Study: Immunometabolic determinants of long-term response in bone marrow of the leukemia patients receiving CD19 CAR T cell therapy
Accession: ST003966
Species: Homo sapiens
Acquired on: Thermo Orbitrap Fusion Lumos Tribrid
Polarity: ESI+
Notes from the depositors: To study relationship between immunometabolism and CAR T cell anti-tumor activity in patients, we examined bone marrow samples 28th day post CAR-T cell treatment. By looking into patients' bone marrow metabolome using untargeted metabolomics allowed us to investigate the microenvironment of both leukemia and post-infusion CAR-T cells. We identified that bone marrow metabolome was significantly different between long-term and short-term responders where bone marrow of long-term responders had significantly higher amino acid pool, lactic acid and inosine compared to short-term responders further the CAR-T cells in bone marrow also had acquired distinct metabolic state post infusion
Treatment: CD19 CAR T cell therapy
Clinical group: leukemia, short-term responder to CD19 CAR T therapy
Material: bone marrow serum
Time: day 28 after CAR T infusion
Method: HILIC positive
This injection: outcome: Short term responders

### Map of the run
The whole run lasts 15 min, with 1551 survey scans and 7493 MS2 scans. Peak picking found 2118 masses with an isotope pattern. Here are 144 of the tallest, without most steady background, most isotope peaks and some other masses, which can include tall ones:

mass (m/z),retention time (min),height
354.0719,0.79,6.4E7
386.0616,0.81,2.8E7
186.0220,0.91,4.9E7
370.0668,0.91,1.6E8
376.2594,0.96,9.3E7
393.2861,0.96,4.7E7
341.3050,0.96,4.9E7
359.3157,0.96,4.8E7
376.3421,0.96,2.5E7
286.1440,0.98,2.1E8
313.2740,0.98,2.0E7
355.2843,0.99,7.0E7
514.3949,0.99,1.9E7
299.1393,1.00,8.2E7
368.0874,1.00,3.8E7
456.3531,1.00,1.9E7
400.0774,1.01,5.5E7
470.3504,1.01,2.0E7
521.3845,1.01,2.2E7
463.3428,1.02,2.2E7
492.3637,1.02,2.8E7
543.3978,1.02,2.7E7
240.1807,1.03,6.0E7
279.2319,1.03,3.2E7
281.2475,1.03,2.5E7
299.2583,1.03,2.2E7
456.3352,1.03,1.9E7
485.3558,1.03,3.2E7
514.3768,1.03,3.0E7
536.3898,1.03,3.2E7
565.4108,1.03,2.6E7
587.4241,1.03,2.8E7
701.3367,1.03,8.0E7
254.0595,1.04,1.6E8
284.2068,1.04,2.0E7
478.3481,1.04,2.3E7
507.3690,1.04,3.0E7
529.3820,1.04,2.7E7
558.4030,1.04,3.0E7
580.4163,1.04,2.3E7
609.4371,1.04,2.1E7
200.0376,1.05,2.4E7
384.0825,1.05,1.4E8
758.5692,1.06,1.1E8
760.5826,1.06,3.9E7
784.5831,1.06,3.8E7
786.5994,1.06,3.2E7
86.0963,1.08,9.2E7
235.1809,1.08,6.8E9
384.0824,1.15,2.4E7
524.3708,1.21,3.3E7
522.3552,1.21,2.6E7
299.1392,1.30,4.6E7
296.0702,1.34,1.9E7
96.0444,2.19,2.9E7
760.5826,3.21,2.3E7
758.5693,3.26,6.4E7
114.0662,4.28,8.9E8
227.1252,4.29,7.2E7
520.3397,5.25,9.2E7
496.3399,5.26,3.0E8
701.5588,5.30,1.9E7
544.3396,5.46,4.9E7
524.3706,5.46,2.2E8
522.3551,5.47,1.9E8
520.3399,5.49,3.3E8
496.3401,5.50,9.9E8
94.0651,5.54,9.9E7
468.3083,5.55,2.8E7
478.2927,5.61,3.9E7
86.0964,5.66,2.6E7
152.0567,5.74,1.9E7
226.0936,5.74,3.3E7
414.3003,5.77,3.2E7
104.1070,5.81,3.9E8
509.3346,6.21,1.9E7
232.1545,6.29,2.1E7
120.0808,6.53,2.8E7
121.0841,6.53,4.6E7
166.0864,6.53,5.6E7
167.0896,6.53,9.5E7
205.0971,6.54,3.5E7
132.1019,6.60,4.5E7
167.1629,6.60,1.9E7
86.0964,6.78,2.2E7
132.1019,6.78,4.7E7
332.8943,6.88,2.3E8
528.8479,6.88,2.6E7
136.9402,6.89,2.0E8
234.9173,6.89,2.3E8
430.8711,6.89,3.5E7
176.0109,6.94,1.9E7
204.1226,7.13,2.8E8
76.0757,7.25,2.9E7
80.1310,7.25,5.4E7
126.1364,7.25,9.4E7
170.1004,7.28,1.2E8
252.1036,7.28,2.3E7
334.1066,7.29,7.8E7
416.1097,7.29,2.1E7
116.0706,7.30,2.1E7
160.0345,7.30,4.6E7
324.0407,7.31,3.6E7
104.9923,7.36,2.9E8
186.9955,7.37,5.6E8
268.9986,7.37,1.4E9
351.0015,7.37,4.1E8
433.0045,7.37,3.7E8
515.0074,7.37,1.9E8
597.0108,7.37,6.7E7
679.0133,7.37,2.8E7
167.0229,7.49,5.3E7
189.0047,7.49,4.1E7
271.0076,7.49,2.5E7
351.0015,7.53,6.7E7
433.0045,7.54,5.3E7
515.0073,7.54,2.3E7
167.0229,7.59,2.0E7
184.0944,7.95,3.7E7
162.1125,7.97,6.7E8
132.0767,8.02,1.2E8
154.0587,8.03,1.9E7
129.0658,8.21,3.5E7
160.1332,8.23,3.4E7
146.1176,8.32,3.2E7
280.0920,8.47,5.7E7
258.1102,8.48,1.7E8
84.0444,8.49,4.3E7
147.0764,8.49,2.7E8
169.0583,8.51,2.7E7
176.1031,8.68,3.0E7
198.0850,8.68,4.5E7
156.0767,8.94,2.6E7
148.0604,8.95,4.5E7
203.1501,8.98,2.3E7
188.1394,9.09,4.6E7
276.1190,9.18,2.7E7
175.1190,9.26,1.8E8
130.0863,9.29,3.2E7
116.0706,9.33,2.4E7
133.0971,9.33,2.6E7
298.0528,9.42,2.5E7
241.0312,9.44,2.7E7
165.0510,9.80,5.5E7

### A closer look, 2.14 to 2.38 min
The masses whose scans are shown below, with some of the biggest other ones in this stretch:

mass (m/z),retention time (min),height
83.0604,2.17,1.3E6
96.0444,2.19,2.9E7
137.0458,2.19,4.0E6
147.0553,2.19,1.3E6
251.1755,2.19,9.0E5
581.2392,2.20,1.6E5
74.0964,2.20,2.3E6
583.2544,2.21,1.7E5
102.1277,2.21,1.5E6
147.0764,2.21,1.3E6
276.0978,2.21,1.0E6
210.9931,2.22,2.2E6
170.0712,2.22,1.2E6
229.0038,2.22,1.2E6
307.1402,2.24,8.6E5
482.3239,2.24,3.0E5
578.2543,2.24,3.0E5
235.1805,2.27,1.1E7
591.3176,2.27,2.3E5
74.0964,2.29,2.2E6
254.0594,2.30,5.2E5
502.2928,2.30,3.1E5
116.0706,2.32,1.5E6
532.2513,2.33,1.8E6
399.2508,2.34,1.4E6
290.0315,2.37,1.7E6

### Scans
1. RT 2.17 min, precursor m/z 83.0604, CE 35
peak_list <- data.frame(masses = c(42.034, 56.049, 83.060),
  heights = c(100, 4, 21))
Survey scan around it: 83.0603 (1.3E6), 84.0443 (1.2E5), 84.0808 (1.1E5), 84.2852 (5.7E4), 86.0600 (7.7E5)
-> Ion formula C4H7N2+; adduct and structure open. Confidence 0.99.
Peak assignments: 42.034 C2H4N+ (C2H3N lost); 83.060 C4H7N2+ precursor

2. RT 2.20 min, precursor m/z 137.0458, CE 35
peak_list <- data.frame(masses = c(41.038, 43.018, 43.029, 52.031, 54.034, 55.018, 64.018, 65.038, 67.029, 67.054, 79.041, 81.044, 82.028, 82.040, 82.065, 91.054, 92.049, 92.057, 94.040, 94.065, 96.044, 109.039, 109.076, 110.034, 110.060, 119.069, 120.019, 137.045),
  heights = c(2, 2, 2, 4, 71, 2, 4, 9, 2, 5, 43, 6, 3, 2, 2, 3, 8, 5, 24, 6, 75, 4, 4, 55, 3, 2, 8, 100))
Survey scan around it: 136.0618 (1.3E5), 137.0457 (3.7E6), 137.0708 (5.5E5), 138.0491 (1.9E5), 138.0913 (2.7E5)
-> Ion formula C5H5N4O+; adduct and structure open. Confidence 0.99.
Peak assignments: 54.034 C3H4N+ (C2HN3O lost); 64.018 C4H2N+ (CH3N3O lost); 94.040 C4H4N3+ (HNCO lost); 110.034 C4H4N3O+ (HCN lost); 137.045 C5H5N4O+ precursor

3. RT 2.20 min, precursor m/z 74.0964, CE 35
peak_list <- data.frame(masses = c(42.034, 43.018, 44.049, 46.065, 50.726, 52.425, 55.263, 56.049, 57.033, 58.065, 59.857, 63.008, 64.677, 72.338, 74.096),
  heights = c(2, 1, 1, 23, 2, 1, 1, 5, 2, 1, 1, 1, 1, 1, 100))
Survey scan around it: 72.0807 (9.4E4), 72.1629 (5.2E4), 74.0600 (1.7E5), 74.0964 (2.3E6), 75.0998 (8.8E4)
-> Ion formula C4H12N+; adduct and structure open. Confidence 1.00. Likely class: Organonitrogen compounds. Possibly formed in the source.
Peak assignments: 44.049 C2H6N+ (C2H6 lost); 46.065 C2H8N+ (C2H4 lost); 58.065 C3H8N+ (CH4 lost); 74.096 C4H12N+ precursor

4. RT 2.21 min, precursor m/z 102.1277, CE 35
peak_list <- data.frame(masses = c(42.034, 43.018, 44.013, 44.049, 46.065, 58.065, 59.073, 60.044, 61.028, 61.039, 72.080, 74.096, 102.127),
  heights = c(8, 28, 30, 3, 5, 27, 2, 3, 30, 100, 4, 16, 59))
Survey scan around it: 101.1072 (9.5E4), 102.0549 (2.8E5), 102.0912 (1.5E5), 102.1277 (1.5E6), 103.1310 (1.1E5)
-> Ion formula C6H16N+; adduct and structure open. Much of the strong signal is not assigned to this ion.

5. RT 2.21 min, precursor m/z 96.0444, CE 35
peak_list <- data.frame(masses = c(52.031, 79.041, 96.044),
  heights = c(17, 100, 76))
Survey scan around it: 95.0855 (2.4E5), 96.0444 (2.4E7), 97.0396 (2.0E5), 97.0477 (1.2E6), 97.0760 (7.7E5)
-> [M+H]+ of C5H5NO, probably Pyridine-N-oxide, [O-][n+]1ccccc1. Confidence 0.75. Likely class: Pyridines and derivatives.
Ranked candidates for C5H5NO [M+H]+: Pyridine-N-oxide, [O-][n+]1ccccc1, p=75%; N-cyclopent-2-yn-1-ylidenehydroxylamine, ON=C1C#CCC1, p=10%; not listed, p=15%
Peak assignments: 79.041 C5H5N+•; 96.044 C5H6NO+ precursor

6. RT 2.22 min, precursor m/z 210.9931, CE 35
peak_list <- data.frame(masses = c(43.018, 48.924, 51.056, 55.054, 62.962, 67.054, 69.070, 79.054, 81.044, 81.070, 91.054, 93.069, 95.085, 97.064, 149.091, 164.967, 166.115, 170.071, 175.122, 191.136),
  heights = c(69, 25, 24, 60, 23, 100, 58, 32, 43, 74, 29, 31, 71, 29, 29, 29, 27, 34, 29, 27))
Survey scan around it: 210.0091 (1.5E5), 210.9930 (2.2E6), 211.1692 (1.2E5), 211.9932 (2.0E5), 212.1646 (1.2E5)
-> No annotation.

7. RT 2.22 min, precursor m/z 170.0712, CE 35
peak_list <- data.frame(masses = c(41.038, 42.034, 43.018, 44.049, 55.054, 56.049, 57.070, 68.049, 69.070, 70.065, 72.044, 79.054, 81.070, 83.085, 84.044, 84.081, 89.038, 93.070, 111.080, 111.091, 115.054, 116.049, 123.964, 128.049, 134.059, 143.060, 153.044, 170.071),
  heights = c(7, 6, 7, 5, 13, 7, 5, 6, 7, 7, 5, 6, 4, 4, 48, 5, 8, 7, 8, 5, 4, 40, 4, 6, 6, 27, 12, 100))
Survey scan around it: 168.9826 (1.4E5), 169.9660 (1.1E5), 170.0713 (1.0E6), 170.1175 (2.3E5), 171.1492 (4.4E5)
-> C10H8N3+; most likely C10H7N3 as [M+H]+. No structure assigned.

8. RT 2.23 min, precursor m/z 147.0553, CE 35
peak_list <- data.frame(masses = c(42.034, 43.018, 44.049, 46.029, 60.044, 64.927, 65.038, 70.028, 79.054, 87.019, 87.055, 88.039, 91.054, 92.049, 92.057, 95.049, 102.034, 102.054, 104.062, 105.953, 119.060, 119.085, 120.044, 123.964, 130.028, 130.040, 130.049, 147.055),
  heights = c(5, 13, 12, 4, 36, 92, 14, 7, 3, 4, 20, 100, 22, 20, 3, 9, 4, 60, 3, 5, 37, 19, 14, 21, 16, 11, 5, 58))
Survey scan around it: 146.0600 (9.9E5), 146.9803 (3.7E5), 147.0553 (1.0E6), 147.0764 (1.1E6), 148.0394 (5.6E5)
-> C8H7N2O+; most likely C8H6N2O as [M+H]+. No structure assigned. Much of the strong signal is not assigned to this ion. The spectrum may be mixed.

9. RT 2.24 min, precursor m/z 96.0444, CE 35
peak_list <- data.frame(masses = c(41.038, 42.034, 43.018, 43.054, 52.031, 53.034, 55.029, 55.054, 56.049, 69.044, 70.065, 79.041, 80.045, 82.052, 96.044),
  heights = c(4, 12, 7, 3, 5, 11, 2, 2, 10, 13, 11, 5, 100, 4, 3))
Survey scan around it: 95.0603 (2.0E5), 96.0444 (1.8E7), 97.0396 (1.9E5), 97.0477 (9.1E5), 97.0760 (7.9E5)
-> Ion formula C5H6NO+; adduct and structure open. Much of the strong signal is not assigned to this ion.

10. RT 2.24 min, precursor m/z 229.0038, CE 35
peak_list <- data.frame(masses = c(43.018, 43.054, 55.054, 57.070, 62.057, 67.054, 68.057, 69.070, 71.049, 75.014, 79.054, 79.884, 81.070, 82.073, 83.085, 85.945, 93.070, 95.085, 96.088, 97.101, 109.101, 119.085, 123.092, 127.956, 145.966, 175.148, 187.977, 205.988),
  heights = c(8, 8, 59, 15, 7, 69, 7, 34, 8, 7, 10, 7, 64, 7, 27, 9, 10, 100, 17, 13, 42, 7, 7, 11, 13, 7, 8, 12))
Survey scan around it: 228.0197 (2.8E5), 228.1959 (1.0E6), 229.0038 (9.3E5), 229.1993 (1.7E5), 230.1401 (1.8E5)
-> Unassigned.

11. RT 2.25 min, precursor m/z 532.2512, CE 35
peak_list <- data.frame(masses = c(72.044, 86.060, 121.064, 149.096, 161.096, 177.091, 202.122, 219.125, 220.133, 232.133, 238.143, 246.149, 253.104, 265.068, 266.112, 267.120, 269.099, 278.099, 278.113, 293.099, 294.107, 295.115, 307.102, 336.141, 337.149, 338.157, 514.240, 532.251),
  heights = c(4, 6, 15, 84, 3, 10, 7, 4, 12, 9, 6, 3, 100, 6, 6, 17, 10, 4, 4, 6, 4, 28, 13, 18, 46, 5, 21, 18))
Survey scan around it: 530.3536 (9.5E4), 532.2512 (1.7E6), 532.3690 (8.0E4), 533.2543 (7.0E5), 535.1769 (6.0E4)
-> Ranked ion formulas (unconfirmed): C26H39NNaO9+, score 0.77. The first would be C26H39NO9 as [M+Na]+. Assuming C26H39NNaO9+: peaks explained: 514.240 C26H37NNaO8+, 338.157 C15H25NNaO6+, 337.149 C14H25O9+, 336.141 C15H23NNaO6+, 307.102 C12H19O9+, 295.115 C13H20NaO6+, 293.099 C13H18NaO6+, 269.099 C11H18NaO6+, 267.120 C12H20NaO5+, 265.068 C11H14NaO6+, 253.104 C11H18NaO5+, 238.143 C13H20NO3+, 232.133 C14H18NO2+, 220.133 C13H18NO2+, 202.122 C13H16NO+, 177.091 C11H13O2+, 149.096 C10H13O+, 121.064 C8H9O+, 86.060 C4H8NO+. Losses from the precursor: H2O to 514.240.

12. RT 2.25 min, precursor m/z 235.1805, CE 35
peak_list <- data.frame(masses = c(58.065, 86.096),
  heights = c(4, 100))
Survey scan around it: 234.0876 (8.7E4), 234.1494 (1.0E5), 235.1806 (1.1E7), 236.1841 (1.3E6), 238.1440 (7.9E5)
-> C14H23N2O+; most likely C14H22N2O as [M+H]+. No structure assigned. Confidence 0.99.
Peak assignments: 86.096 C5H12N+

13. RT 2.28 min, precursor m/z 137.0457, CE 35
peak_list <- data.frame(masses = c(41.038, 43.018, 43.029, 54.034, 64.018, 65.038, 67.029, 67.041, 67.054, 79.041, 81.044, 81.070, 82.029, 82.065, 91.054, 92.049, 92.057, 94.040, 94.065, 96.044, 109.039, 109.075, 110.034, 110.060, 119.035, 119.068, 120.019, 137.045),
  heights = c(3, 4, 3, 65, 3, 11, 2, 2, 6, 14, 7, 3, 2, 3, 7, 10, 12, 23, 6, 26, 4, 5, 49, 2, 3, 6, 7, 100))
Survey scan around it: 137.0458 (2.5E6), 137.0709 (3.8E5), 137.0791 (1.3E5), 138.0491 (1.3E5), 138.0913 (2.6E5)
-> Tentatively Allopurinol, Oc1ncnc2n[nH]cc12 or a related isomer (C5H4N4O, [M+H]+). Confidence 0.57.
Ranked candidates for C5H4N4O [M+H]+: Allopurinol, Oc1ncnc2n[nH]cc12, p=38%; not listed, p=62%
Peak assignments: 41.038 C3H5+ (C2N4O lost); 43.018 C2H3O+ (C3H2N4 lost); 54.034 C3H4N+ (C2HN3O lost); 64.018 C4H2N+ (CH3N3O lost); 81.044 C4H5N2+ (CN2O lost); 94.040 C4H4N3+ (HNCO lost); 110.034 C4H4N3O+ (HCN lost); 119.035 C5H3N4+ (H2O lost); 137.045 C5H5N4O+ precursor

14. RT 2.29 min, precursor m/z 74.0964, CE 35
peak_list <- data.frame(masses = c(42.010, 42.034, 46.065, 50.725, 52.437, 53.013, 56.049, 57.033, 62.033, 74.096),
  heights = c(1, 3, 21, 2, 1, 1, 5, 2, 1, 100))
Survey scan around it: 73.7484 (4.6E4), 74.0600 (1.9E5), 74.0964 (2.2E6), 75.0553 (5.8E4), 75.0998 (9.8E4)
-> Ion formula C4H12N+; adduct and structure open. Confidence 1.00. Likely class: Organonitrogen compounds. Possibly formed in the source.
Peak assignments: 46.065 C2H8N+ (C2H4 lost); 74.096 C4H12N+ precursor

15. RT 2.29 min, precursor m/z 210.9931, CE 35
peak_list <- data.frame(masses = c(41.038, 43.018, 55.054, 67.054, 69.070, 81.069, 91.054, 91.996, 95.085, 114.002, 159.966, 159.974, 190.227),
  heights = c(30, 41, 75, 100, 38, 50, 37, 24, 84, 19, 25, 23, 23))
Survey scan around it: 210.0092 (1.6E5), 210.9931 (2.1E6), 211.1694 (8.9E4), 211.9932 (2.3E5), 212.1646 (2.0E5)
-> No confident match or formula.

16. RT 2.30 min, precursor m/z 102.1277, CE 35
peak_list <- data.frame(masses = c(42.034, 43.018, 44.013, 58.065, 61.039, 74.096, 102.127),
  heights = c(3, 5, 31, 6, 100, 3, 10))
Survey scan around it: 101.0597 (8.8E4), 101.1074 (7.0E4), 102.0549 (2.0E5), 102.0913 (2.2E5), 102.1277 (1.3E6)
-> Ion formula C6H16N+; adduct and structure open. Much of the strong signal is not assigned to this ion.

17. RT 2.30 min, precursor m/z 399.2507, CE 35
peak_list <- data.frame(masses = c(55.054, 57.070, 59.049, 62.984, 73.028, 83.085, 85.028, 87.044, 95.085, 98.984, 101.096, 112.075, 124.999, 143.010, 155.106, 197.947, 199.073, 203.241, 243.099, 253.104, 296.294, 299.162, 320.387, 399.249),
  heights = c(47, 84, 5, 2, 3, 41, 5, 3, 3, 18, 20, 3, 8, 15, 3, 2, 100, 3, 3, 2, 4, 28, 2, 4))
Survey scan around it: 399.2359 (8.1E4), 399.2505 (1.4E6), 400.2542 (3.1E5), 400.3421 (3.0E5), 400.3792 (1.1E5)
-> [M+H]+ of C18H39O7P; best candidate, uncertain: Tri(butoxyethyl)phosphate, CCCCOCCOP(=O)(OCCOCCCC)OCCOCCCC. Confidence 0.54. Likely class: Organic phosphoric acids and derivatives.
Ranked candidates for C18H39O7P [M+H]+: Tri(butoxyethyl)phosphate, CCCCOCCOP(=O)(OCCOCCCC)OCCOCCCC, p=54%; not listed, p=46%
Peak assignments: 55.054 C4H7+; 57.070 C4H9+; 59.049 C3H7O+; 83.085 C6H11+; 85.028 C4H5O2+; 98.984 H4O4P+; 101.096 C6H13O+; 124.999 C2H6O4P+; 143.010 C2H8O5P+; 199.073 C6H16O5P+; 399.249 C18H40O7P+ precursor

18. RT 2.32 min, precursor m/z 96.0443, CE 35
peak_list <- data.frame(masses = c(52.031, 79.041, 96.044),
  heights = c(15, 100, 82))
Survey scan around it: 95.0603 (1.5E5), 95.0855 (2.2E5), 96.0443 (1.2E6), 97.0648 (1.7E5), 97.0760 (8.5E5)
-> C5H6NO+; most likely C5H5NO as [M+H]+. No structure assigned. Confidence 0.77.
Ranked candidates for C5H5NO [M+H]+: Pyridine-N-oxide, [O-][n+]1ccccc1, p=31%; not listed, p=69%
Peak assignments: 79.041 C5H5N+•; 96.044 C5H6NO+ precursor

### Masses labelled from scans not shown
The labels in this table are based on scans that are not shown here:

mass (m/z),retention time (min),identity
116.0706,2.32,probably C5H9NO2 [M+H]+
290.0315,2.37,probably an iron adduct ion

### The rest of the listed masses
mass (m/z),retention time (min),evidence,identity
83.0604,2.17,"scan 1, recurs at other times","C4H7N2+ (perhaps background, or a peak's tail)"
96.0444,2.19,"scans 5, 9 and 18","likely Pyridine-N-oxide, C5H5NO [M+H]+"
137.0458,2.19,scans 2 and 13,"tentatively Allopurinol or an isomer, C5H4N4O [M+H]+"
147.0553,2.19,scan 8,probably C8H6N2O [M+H]+ (the spectrum may be mixed)
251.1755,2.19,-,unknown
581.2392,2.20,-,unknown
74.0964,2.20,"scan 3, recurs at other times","C4H12N+ (perhaps background, or a peak's tail)"
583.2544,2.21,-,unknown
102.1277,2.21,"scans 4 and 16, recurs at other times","probably C6H16N+ (the spectrum may be mixed) (perhaps background, or a peak's tail)"
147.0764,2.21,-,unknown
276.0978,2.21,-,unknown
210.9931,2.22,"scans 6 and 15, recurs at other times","unknown (perhaps background, or a peak's tail)"
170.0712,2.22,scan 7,probably C10H7N3 [M+H]+
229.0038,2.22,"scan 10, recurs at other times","unknown (perhaps background, or a peak's tail)"
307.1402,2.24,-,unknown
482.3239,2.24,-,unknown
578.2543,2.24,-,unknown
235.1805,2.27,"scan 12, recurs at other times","probably C14H22N2O [M+H]+ (perhaps background, or a peak's tail)"
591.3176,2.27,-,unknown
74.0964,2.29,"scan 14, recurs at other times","C4H12N+ (perhaps background, or a peak's tail)"
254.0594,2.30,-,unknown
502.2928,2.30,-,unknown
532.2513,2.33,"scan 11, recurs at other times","unknown (perhaps background, or a peak's tail)"
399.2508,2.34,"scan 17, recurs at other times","tentatively Tri(butoxyethyl)phosphate, C18H39O7P [M+H]+, usually a lab contaminant (perhaps background, or a peak's tail)"